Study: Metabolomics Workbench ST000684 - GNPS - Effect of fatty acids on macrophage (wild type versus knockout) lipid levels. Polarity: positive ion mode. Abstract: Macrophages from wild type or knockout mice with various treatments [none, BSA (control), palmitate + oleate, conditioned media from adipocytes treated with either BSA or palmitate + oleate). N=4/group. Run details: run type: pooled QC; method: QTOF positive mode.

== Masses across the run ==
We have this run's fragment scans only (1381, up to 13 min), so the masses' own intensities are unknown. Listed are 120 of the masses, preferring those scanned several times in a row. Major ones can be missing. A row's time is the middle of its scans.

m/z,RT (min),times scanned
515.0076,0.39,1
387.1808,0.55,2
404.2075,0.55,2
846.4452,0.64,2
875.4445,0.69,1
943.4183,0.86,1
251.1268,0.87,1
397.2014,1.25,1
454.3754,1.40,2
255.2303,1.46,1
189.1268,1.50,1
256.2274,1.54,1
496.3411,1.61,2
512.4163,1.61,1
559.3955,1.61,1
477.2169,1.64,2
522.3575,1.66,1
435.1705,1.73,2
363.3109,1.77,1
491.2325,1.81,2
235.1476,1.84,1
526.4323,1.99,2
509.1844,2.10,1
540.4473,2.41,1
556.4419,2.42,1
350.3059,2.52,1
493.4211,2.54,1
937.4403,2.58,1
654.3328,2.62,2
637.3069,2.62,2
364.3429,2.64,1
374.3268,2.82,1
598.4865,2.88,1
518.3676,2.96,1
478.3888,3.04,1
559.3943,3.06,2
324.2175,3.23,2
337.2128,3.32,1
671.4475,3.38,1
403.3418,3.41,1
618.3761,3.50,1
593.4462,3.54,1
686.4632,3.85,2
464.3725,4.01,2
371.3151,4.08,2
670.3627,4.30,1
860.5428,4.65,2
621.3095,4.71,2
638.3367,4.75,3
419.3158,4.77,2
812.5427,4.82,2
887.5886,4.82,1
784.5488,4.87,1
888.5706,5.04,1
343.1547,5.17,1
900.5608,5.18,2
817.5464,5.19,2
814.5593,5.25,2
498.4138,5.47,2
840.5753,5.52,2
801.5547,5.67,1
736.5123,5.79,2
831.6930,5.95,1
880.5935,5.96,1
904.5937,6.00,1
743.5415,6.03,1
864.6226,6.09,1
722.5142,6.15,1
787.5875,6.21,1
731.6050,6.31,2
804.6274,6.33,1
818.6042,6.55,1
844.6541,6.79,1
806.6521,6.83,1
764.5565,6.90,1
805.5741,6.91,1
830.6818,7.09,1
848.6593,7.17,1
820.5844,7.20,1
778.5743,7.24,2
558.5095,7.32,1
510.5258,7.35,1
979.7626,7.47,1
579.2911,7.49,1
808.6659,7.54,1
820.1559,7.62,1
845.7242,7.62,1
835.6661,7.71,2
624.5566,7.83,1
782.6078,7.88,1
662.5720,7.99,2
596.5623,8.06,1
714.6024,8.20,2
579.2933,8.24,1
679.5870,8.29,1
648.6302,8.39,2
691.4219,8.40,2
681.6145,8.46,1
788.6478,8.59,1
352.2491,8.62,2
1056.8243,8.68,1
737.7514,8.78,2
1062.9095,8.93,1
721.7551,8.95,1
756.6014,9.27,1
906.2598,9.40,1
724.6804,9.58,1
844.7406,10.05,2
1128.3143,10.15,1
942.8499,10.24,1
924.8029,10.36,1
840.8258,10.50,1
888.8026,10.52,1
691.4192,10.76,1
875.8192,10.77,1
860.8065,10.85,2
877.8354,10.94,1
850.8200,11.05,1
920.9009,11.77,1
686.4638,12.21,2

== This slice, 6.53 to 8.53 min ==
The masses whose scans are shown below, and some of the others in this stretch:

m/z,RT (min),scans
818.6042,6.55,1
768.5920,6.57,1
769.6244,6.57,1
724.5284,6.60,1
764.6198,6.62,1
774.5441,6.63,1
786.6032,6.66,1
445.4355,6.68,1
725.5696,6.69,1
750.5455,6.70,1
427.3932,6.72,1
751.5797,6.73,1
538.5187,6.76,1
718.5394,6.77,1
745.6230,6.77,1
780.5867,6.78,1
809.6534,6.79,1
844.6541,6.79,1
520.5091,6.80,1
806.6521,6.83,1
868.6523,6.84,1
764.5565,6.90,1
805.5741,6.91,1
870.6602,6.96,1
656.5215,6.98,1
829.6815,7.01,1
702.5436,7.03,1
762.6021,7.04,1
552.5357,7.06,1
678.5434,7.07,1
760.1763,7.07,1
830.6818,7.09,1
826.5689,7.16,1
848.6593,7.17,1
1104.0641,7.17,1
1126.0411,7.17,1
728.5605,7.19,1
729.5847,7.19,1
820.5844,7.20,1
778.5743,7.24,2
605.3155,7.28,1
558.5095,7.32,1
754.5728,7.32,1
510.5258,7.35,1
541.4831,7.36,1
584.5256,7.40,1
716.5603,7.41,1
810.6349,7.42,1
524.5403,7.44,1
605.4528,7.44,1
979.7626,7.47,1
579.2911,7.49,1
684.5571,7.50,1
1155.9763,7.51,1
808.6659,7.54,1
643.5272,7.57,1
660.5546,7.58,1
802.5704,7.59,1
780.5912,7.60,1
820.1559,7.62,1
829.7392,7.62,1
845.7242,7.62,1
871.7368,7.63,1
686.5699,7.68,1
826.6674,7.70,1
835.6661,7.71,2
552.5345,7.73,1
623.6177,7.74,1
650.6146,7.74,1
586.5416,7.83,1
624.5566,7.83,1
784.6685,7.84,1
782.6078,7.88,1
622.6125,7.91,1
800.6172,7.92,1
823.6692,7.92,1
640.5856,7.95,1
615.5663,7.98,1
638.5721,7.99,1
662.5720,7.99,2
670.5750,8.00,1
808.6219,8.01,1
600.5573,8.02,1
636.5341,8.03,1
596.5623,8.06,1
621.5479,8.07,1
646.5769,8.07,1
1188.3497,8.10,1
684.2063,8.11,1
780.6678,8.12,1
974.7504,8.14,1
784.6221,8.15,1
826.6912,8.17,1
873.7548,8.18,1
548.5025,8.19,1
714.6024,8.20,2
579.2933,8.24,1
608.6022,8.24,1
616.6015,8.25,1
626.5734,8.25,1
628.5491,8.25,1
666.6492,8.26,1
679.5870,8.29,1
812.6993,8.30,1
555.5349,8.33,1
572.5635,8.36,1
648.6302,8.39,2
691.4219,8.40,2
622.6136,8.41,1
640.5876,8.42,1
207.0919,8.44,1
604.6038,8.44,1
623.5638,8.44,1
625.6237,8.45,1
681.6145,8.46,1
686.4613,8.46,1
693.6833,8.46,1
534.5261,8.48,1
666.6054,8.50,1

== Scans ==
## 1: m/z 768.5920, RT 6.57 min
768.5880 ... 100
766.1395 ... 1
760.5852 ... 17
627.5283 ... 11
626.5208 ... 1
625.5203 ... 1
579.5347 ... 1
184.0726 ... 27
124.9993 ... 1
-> ether phosphatidylcholine; PC O-36:4; C44H82NO7P; [M+H]+.
Peak assignments: 184.0726 = C5H15NO4P+; 768.5880 = C44H83NO7P+ precursor

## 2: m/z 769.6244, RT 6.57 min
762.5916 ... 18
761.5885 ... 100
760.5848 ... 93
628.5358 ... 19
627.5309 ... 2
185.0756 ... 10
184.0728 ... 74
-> The ion is best explained as C44H86N2O6P+.
Peak assignments: 184.0728 = C5H15NO4P+

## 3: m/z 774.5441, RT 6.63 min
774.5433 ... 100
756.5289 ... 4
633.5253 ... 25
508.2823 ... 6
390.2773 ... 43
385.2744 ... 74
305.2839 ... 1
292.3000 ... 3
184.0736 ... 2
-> Ion C45H77NO7P+, likely [M+H]+ of C45H76NO7P; structure open.
Peak assignments: 385.2744 = C25H37O3+; 508.2823 = C27H43NO6P+; 633.5253 = C43H69O3+; 756.5289 = C45H75NO6P+; 774.5433 = C45H77NO7P+ precursor

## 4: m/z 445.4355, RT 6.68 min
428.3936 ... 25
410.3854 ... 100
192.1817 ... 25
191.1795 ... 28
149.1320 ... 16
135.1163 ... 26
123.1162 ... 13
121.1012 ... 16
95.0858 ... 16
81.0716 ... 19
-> Small ions: 149.1320 C11H17+, 135.1163 C10H15+, 123.1162 C9H15+, 121.1012 C9H13+, 95.0858 C7H11+.

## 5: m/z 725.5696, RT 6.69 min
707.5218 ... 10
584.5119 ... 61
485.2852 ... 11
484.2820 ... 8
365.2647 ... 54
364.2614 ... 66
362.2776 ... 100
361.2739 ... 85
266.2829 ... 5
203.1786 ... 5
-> Candidate ion formulas, none certain: C41H77N2O8+, score 0.19.

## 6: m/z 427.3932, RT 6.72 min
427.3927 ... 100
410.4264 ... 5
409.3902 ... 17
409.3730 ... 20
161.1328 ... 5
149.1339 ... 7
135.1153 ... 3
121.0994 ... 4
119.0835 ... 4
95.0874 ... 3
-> The ion is C30H51O+.

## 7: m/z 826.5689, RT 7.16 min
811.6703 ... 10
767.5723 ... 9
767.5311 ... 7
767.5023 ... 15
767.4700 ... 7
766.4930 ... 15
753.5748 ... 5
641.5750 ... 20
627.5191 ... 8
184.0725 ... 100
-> Best ion formula, uncertain: C47H82NNaO7P+. Another ion of the same compound would help confirm this.
Peak assignments: 767.5023 = C44H73NaO7P+; 767.5311 = C45H77NaO6P+; 767.5723 = C46H81NaO5P+

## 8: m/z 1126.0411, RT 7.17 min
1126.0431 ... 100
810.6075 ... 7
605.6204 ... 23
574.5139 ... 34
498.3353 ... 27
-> Best ion formula, uncertain: C70H138N2NaO6+. Another ion of the same compound would help confirm this.

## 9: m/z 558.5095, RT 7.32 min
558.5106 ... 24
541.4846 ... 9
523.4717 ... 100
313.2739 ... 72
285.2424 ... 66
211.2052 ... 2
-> DG 14:0_16:0, C33H64O5, [M+NH4]+; diacylglycerol by its class-specific fragments.
Peak assignments: 285.2424 = C17H33O3+; 313.2739 = C19H37O3+; 523.4717 = C33H63O4+; 541.4846 = C33H65O5+; 558.5106 = C33H68NO5+ precursor

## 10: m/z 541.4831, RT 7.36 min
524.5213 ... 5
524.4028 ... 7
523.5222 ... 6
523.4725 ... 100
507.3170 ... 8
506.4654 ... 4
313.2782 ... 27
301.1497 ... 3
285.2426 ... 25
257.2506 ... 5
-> Appears at about the same time as scan 9, and the two masses fit one molecule, C33H64O5, as [M+NH4]+ there and [M+H]+ here. The ion is then C33H65O5+.
Peak assignments: 285.2426 = C17H33O3+; 523.4725 = C33H63O4+

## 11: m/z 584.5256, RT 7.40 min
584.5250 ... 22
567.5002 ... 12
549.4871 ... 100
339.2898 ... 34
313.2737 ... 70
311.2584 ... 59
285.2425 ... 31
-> Level 3: DG 32:1 | C35H66O5 | [M+NH4]+.
Peak assignments: 285.2425 = C17H33O3+; 311.2584 = C19H35O3+; 313.2737 = C19H37O3+; 339.2898 = C21H39O3+; 549.4871 = C35H65O4+; 567.5002 = C35H67O5+; 584.5250 = C35H70NO5+ precursor

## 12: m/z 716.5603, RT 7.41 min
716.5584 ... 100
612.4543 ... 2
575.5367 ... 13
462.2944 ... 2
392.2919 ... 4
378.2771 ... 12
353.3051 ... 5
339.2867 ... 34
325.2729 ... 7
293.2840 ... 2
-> The ion is C40H79NO7P+.
Peak assignments: 293.2840 = C20H37O+; 325.2729 = C20H37O3+; 353.3051 = C22H41O3+; 392.2919 = C20H43NO4P+; 575.5367 = C38H71O3+; 716.5584 = C40H79NO7P+ precursor

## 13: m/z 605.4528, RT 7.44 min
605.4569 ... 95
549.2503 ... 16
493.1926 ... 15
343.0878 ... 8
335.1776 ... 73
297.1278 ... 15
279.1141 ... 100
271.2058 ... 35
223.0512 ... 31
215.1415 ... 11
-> Appears at about the same time as scan 11, and the two masses fit one molecule, C35H66O5, as [M+NH4]+ there and [M+K]+ here. The ion is then C35H66KO5+.
Peak assignments: 223.0512 = C13H12KO+; 271.2058 = C19H27O+; 279.1141 = C17H20KO+; 605.4569 = C35H66KO5+ precursor

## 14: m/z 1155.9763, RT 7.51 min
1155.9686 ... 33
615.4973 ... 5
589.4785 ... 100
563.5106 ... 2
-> Best ion formula, uncertain: C70H132NaO10+. Another ion of the same compound would help confirm this. Much of the strong signal is not assigned to this ion.

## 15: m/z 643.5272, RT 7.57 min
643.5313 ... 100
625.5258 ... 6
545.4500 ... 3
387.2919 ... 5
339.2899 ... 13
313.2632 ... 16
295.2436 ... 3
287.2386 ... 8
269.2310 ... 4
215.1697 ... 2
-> Best ion formula, uncertain: C41H71O5+. Another ion of the same compound would help confirm this.

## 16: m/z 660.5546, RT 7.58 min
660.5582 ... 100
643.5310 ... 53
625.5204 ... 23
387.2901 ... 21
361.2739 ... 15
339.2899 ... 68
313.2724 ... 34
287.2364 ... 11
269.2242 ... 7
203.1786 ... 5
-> diacylglycerol; DG 38:5; C41H70O5; [M+NH4]+.
Peak assignments: 203.1786 = C15H23+; 287.2364 = C20H31O+; 313.2724 = C19H37O3+; 339.2899 = C21H39O3+; 361.2739 = C23H37O3+; 387.2901 = C25H39O3+; 625.5204 = C41H69O4+; 643.5310 = C41H71O5+; 660.5582 = C41H74NO5+ precursor

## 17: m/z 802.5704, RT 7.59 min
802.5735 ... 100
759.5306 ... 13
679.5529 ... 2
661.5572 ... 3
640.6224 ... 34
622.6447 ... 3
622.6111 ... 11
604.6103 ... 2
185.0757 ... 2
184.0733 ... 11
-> The ion is C45H82NNaO7P+. Another ion of the same compound would help confirm this.
Peak assignments: 622.6111 = C40H80NO3+; 759.5306 = C43H77NaO7P+; 802.5735 = C45H82NNaO7P+ precursor

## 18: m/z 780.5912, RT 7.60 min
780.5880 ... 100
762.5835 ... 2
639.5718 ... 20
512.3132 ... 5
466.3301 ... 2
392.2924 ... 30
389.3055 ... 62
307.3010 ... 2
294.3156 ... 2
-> Tentatively the lipid PE O-40:5 (C45H82NO7P, [M+H]+).
Peak assignments: 389.3055 = C25H41O3+; 512.3132 = C27H47NO6P+; 639.5718 = C43H75O3+; 780.5880 = C45H83NO7P+ precursor

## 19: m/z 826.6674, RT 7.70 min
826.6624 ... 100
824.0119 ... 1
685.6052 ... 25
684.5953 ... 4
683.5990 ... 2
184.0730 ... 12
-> Best ion formula, uncertain: C48H93NO7P+.
Peak assignments: 184.0730 = C5H15NO4P+; 683.5990 = C45H79O4+; 826.6624 = C48H93NO7P+ precursor

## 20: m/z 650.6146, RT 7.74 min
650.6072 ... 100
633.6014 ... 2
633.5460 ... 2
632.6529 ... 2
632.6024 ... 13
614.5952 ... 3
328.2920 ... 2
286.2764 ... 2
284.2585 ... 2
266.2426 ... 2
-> Precursor loses H2O to 632.6024, 2 H2O to 614.5952.

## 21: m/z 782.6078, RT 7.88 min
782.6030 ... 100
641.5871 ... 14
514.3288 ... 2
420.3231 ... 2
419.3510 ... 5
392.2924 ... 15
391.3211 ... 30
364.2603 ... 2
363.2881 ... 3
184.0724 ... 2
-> The ion is C45H85NO7P+.
Peak assignments: 184.0724 = C5H15NO4P+; 363.2881 = C23H39O3+; 364.2603 = C18H39NO4P+; 391.3211 = C25H43O3+; 419.3510 = C27H47O3+; 514.3288 = C27H49NO6P+; 641.5871 = C43H77O3+; 782.6030 = C45H85NO7P+ precursor

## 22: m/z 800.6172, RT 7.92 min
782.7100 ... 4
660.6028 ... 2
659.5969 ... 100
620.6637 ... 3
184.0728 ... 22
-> The ion is C45H87NO8P+. Likely class: Glycerophospholipids.
Peak assignments: 184.0728 = C5H15NO4P+; 659.5969 = C43H79O4+

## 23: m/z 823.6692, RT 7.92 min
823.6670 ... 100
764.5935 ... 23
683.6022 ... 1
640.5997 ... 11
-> Ion C46H93N2NaO6P+, likely [M+Na]+ of C46H93N2O6P; structure open. Likely class: Sphingolipids.
Peak assignments: 764.5935 = C43H84NNaO6P+; 823.6670 = C46H93N2NaO6P+ precursor

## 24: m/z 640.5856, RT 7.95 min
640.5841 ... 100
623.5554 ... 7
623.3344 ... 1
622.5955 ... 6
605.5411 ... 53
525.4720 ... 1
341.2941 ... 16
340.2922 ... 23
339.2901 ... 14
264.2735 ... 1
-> The ion is C39H78NO5+.

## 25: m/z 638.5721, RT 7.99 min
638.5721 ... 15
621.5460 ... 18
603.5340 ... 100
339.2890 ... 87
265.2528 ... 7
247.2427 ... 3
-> [M+NH4]+ of DG 18:1_18:1, C39H72O5 (rule-based lipid annotation).
Peak assignments: 265.2528 = C18H33O+; 339.2890 = C21H39O3+; 603.5340 = C39H71O4+; 621.5460 = C39H73O5+; 638.5721 = C39H76NO5+ precursor

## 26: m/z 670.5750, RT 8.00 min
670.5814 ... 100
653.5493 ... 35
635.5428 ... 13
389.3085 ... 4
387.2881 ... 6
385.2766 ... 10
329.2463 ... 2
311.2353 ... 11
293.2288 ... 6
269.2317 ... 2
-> Ion C43H76NO4+, likely [M+NH4]+ of C43H72O4; structure open. Likely class: Glycerolipids.
Peak assignments: 311.2353 = C22H31O+; 329.2463 = C22H33O2+; 387.2881 = C25H39O3+; 635.5428 = C43H71O3+; 653.5493 = C43H73O4+; 670.5814 = C43H76NO4+ precursor

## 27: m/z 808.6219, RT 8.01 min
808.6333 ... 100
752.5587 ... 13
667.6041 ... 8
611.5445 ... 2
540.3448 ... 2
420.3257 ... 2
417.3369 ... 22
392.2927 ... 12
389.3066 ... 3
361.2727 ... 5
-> Ion C47H87NO7P+, likely [M+H]+ of C47H86NO7P; structure open.
Peak assignments: 361.2727 = C23H37O3+; 389.3066 = C25H41O3+; 417.3369 = C27H45O3+; 540.3448 = C29H51NO6P+; 667.6041 = C45H79O3+; 752.5587 = C43H79NO7P+

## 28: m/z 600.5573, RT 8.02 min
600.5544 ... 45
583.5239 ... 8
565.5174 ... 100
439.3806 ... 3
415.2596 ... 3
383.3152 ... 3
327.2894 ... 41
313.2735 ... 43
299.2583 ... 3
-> DG 16:0_17:0, C36H70O5, [M+NH4]+; diacylglycerol by its class-specific fragments. The spectrum gives chain length, not branching or attachment site.
Peak assignments: 313.2735 = C19H37O3+; 327.2894 = C20H39O3+; 565.5174 = C36H69O4+; 600.5544 = C36H74NO5+ precursor

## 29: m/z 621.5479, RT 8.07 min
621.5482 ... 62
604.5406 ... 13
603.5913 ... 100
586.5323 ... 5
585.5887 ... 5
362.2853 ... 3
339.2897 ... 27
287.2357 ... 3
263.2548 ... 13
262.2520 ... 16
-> Elutes with scan 25, and together they fit one molecule, C39H72O5, as [M+NH4]+ there and [M+H]+ here. The ion is then C39H73O5+.

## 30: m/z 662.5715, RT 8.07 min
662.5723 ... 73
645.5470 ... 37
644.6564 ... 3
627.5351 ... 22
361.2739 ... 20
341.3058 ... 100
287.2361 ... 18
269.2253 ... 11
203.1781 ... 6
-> The fragments point to diacylglycerol: DG 18:0_20:4, C41H72O5, [M+NH4]+.
Peak assignments: 203.1781 = C15H23+; 269.2253 = C20H29+; 287.2361 = C20H31O+; 341.3058 = C21H41O3+; 361.2739 = C23H37O3+; 627.5351 = C41H71O4+; 645.5470 = C41H73O5+; 662.5723 = C41H76NO5+ precursor

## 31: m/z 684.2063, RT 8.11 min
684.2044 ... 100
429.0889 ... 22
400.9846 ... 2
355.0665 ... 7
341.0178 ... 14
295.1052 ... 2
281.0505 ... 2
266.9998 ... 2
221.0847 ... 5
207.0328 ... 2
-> Reads as siloxane background ion.

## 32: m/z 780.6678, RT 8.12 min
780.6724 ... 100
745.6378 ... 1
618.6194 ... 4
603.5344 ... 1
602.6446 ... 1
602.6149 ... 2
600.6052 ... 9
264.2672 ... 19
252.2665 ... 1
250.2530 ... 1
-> Ion C47H90NO7+, likely [M+H-H2O]+ of C47H91NO8; structure open.
Peak assignments: 250.2530 = C17H32N+; 264.2672 = C18H34N+; 600.6052 = C41H78NO+; 603.5344 = C39H71O4+; 618.6194 = C41H80NO2+; 745.6378 = C47H85O6+; 780.6724 = C47H90NO7+ precursor

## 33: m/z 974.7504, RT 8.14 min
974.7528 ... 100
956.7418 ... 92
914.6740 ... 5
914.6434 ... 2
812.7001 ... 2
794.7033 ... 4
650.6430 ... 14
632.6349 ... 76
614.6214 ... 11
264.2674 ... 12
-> Ion C54H104NO13+, likely [M+H]+ of C54H103NO13; structure open.
Peak assignments: 264.2674 = C18H34N+; 614.6214 = C42H80NO+; 632.6349 = C42H82NO2+; 650.6430 = C42H84NO3+; 794.7033 = C52H92NO4+; 956.7418 = C54H102NO12+; 974.7528 = C54H104NO13+ precursor

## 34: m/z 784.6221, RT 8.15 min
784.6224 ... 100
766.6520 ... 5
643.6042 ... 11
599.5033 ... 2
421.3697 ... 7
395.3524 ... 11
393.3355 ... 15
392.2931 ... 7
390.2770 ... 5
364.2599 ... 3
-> The ion is C45H87NO7P+.
Peak assignments: 364.2599 = C18H39NO4P+; 393.3355 = C25H45O3+; 395.3524 = C25H47O3+; 643.6042 = C43H79O3+; 784.6224 = C45H87NO7P+ precursor

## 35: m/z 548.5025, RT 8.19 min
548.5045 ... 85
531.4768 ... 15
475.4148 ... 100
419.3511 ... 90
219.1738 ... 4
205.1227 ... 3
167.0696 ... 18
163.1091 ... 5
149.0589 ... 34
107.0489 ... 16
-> [M+NH4]+ of C35H62O3; probably Irganox 1076, CCCCCCCCCCCCCCCCCCOC(=O)CCc1cc(C(C)(C)C)c(O)c(C(C)(C)C)c1 or a near isomer.
Peak assignments: 107.0489 = C7H7O+; 149.0589 = C9H9O2+; 167.0696 = C9H11O3+; 419.3511 = C27H47O3+; 475.4148 = C31H55O3+; 531.4768 = C35H63O3+; 548.5045 = C35H66NO3+ precursor

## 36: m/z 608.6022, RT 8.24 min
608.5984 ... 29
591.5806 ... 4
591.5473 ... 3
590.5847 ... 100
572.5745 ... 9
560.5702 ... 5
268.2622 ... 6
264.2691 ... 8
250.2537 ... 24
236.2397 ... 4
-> Ion C39H78NO3+, likely [M+H]+ of C39H77NO3; structure open. Likely class: Sphingolipids.
Peak assignments: 250.2537 = C17H32N+; 264.2691 = C18H34N+; 268.2622 = C17H34NO+; 572.5745 = C39H74NO+; 590.5847 = C39H76NO2+; 608.5984 = C39H78NO3+ precursor

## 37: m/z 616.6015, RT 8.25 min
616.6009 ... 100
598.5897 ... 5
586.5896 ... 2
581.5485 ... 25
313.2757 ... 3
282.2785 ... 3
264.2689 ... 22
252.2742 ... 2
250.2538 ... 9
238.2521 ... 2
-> ceramide; Cer 41:2;O2; C41H79NO3; [M+H-H2O]+. Sum composition; the individual chains are not resolved.
Peak assignments: 238.2521 = C16H32N+; 250.2538 = C17H32N+; 264.2689 = C18H34N+; 282.2785 = C18H36NO+; 313.2757 = C22H35N+•; 586.5896 = C40H76NO+; 598.5897 = C41H76NO+; 616.6009 = C41H78NO2+ precursor

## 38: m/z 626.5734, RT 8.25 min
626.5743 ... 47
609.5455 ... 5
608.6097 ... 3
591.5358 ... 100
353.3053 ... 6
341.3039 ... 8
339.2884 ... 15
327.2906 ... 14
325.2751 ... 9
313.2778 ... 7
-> Ion C38H76NO5+, likely [M+NH4]+ of C38H72O5; structure open.
Peak assignments: 325.2751 = C20H37O3+; 327.2906 = C20H39O3+; 339.2884 = C21H39O3+; 341.3039 = C21H41O3+; 353.3053 = C22H41O3+; 591.5358 = C38H71O4+; 609.5455 = C38H73O5+; 626.5743 = C38H76NO5+ precursor

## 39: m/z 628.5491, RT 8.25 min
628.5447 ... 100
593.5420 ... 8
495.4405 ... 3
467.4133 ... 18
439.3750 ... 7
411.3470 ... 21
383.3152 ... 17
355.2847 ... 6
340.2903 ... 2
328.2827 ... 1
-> Level 3: TG 34:0 | C37H70O6 | [M+NH4]+. Only the total of carbons and double bonds is known.
Peak assignments: 328.2827 = C19H38NO3+; 355.2847 = C21H39O4+; 383.3152 = C23H43O4+; 411.3470 = C25H47O4+; 495.4405 = C31H59O4+; 628.5447 = C37H74NO6+ precursor

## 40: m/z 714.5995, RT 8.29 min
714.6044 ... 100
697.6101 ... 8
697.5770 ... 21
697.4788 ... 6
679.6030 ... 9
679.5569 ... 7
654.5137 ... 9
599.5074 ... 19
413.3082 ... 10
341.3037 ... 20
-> Best ion formula, uncertain: C45H80NO5+. This scan alone may not settle the call.

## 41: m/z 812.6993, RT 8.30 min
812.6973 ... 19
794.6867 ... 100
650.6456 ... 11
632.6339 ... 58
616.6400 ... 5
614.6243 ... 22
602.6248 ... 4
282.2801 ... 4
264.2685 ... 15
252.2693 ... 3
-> Ion C48H94NO8+, likely [M+H]+ of C48H93NO8; structure open. Likely class: Sphingolipids.
Peak assignments: 264.2685 = C18H34N+; 282.2801 = C18H36NO+; 602.6248 = C41H80NO+; 614.6243 = C42H80NO+; 616.6400 = C42H82NO+; 632.6339 = C42H82NO2+; 650.6456 = C42H84NO3+; 794.6867 = C48H92NO7+; 812.6973 = C48H94NO8+ precursor

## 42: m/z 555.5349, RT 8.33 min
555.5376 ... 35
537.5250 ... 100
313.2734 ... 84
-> The ion is C35H71O4+.
Peak assignments: 313.2734 = C19H37O3+; 537.5250 = C35H69O3+; 555.5376 = C35H71O4+ precursor

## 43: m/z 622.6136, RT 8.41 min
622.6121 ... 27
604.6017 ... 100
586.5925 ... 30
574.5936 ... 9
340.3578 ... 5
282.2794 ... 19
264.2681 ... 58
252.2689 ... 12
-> ceramide; Cer 18:1;O2/22:0; C40H79NO3; [M+H]+.
Peak assignments: 252.2689 = C17H34N+; 264.2681 = C18H34N+; 282.2794 = C18H36NO+; 340.3578 = C22H46NO+; 574.5936 = C39H76NO+; 586.5925 = C40H76NO+; 604.6017 = C40H78NO2+; 622.6121 = C40H80NO3+ precursor

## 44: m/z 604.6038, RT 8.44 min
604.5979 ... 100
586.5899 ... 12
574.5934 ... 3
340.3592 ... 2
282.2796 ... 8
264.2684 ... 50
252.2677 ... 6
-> Comes out with scan 43, and together they fit one molecule, C40H79NO3, as [M+H]+ there and [M+H-H2O]+ here. The ion is then C40H78NO2+.
Peak assignments: 252.2677 = C17H34N+; 264.2684 = C18H34N+; 282.2796 = C18H36NO+; 574.5934 = C39H76NO+; 586.5899 = C40H76NO+; 604.5979 = C40H78NO2+ precursor

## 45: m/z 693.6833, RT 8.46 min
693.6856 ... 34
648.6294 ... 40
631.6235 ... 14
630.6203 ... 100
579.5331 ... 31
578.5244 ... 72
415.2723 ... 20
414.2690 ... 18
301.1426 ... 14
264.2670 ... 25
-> Reads as inorganic or metal-containing ion.

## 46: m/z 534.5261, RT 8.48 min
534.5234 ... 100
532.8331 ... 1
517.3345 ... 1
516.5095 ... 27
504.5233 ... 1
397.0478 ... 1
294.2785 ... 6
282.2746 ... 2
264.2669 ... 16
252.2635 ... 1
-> Lipid: Cer 18:1;O2/17:0 (C35H69NO3, [M+H-H2O]+). Double-bond positions are not determined.
Peak assignments: 264.2669 = C18H34N+; 294.2785 = C19H36NO+; 534.5234 = C35H68NO2+ precursor

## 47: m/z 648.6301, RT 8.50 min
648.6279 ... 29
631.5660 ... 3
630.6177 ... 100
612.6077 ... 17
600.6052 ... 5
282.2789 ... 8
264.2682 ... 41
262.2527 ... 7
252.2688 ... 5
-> The fragments point to ceramide: Cer 18:1;O2/24:1, C42H81NO3, [M+H]+. Double-bond positions are not determined.
Peak assignments: 252.2688 = C17H34N+; 262.2527 = C18H32N+; 264.2682 = C18H34N+; 282.2789 = C18H36NO+; 600.6052 = C41H78NO+; 612.6077 = C42H78NO+; 630.6177 = C42H80NO2+; 648.6279 = C42H82NO3+ precursor

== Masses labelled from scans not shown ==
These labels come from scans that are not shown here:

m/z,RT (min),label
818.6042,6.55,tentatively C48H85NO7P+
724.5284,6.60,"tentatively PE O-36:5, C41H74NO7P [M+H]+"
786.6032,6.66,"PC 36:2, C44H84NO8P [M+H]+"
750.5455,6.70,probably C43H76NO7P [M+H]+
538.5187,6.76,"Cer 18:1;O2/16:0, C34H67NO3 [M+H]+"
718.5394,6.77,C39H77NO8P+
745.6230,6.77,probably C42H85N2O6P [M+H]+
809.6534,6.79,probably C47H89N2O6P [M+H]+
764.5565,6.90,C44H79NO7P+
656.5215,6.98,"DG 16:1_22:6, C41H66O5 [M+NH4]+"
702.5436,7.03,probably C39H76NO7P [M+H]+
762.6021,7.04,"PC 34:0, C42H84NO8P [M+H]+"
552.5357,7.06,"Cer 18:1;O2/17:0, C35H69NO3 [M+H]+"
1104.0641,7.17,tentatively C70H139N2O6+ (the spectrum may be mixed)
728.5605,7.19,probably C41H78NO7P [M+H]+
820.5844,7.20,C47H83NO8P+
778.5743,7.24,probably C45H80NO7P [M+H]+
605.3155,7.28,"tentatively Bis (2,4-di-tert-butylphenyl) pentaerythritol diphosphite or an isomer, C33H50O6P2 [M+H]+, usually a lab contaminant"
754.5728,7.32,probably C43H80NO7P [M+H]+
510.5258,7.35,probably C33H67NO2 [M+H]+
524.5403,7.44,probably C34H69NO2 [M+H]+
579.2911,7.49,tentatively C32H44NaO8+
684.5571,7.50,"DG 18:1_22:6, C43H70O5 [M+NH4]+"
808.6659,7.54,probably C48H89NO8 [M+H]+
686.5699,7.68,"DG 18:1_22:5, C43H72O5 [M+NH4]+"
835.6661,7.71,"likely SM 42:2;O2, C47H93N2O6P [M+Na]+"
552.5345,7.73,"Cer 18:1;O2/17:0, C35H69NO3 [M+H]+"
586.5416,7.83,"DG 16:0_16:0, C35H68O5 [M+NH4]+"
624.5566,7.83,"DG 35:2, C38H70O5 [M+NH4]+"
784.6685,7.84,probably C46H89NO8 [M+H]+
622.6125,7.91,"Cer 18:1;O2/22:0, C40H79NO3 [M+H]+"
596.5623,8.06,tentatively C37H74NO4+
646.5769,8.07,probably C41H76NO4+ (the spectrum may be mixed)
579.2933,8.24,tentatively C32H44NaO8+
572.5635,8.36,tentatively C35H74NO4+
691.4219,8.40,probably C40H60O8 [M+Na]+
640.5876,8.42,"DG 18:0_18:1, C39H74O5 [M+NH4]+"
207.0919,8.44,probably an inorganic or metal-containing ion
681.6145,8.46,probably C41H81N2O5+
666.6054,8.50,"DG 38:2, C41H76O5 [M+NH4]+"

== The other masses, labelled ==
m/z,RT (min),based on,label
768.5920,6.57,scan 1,"PC O-36:4, C44H82NO7P [M+H]+"
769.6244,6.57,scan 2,C44H86N2O6P+
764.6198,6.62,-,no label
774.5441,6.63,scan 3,probably C45H76NO7P [M+H]+
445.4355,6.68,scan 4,no label
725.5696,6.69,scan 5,no label
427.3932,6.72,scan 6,probably C30H51O+
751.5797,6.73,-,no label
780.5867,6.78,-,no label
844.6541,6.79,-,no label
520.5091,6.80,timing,probably [M+H-H2O]+ of the molecule that gives 538.5187 (Cer 18:1;O2/16:0)
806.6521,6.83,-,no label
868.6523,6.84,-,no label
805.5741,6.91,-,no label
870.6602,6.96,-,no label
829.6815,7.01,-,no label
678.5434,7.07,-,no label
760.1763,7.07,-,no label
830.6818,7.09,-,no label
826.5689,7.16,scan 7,tentatively C47H82NNaO7P+
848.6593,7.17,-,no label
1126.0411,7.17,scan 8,tentatively C70H138N2NaO6+
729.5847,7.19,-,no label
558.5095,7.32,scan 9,"DG 14:0_16:0, C33H64O5 [M+NH4]+"
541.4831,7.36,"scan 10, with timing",probably [M+H]+ of the molecule that gives 558.5095 (DG 14:0_16:0)
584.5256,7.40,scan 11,"DG 32:1, C35H66O5 [M+NH4]+"
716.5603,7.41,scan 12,C40H79NO7P+
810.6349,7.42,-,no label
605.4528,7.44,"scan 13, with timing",probably [M+K]+ of the molecule that gives 584.5256 (DG 32:1)
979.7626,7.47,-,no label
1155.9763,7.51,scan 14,tentatively C70H132NaO10+ (the spectrum may be mixed)
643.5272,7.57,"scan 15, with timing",probably [M+H]+ of the molecule that gives 660.5546 (DG 38:5)
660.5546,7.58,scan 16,"DG 38:5, C41H70O5 [M+NH4]+"
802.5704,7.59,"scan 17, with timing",probably [M+Na]+ of the molecule that gives 780.5912 (tentatively PE O-40:5)
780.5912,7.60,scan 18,"tentatively PE O-40:5, C45H82NO7P [M+H]+"
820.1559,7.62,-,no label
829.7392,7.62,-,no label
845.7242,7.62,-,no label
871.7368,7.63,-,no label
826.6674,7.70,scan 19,tentatively C48H93NO7P+
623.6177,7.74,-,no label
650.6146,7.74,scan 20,no label
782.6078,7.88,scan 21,C45H85NO7P+
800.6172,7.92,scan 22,C45H87NO8P+
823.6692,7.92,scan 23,probably C46H93N2O6P [M+Na]+
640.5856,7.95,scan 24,probably C39H78NO5+
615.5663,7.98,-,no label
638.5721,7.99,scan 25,"DG 18:1_18:1, C39H72O5 [M+NH4]+"
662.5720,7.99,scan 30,"DG 18:0_20:4, C41H72O5 [M+NH4]+"
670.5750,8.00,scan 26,probably C43H72O4 [M+NH4]+
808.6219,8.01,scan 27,probably C47H86NO7P [M+H]+
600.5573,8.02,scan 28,"DG 16:0_17:0, C36H70O5 [M+NH4]+"
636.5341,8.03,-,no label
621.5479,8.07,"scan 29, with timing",probably [M+H]+ of the molecule that gives 638.5721 (DG 18:1_18:1)
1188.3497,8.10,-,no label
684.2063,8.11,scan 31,probably a siloxane background ion
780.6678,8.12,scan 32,probably C47H91NO8 [M+H-H2O]+
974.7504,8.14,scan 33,probably C54H103NO13 [M+H]+
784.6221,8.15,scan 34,C45H87NO7P+
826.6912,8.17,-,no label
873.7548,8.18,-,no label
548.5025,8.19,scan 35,"likely Irganox 1076 or an isomer, C35H62O3 [M+NH4]+, usually a lab contaminant"
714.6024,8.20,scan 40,tentatively C45H80NO5+
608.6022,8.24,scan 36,probably C39H77NO3 [M+H]+
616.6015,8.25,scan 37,"Cer 41:2;O2, C41H79NO3 [M+H-H2O]+"
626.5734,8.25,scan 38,probably C38H72O5 [M+NH4]+
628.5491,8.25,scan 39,"TG 34:0, C37H70O6 [M+NH4]+"
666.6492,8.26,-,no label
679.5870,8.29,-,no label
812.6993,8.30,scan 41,probably C48H93NO8 [M+H]+
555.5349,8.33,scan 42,C35H71O4+
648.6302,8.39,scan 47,"Cer 18:1;O2/24:1, C42H81NO3 [M+H]+"
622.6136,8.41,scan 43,"Cer 18:1;O2/22:0, C40H79NO3 [M+H]+"
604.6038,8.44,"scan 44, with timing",probably [M+H-H2O]+ of the molecule that gives 622.6136 (Cer 18:1;O2/22:0)
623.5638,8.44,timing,probably [M+H]+ of the molecule that gives 640.5876 (DG 18:0_18:1)
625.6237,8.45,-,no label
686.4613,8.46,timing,probably [M+NH4]+ of the molecule that gives 691.4219 (C40H60O8)
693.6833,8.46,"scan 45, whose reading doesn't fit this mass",no label
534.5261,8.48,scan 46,"Cer 18:1;O2/17:0, C35H69NO3 [M+H-H2O]+"

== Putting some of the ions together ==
- At 6.76 min, 2 masses probably come from one molecule, Cer 18:1;O2/16:0 (C34H67NO3): 538.5187 [M+H]+ and 520.5091 [M+H-H2O]+.
- At 7.32 min, 2 masses probably come from one molecule, DG 14:0_16:0 (C33H64O5): 558.5095 [M+NH4]+ and 541.4831 [M+H]+.
- At 7.40 min, 2 masses probably come from one molecule, DG 32:1 (C35H66O5): 584.5256 [M+NH4]+ and 605.4528 [M+K]+.
- At 7.58 min, 2 masses probably come from one molecule, DG 38:5 (C41H70O5): 660.5546 [M+NH4]+ and 643.5272 [M+H]+.
- At 7.60 min, 2 masses probably come from one molecule, tentatively PE O-40:5 (C45H82NO7P): 780.5912 [M+H]+ and 802.5704 [M+Na]+.
- At 7.99 min, 2 masses probably come from one molecule, DG 18:1_18:1 (C39H72O5): 638.5721 [M+NH4]+ and 621.5479 [M+H]+.
- At 8.40 min, 2 masses probably come from one molecule, C40H60O8: 691.4219 [M+Na]+ and 686.4613 [M+NH4]+.
- At 8.41 min, 2 masses probably come from one molecule, Cer 18:1;O2/22:0 (C40H79NO3): 622.6136 [M+H]+ and 604.6038 [M+H-H2O]+.
- At 8.42 min, 2 masses probably come from one molecule, DG 18:0_18:1 (C39H74O5): 640.5876 [M+NH4]+ and 623.5638 [M+H]+.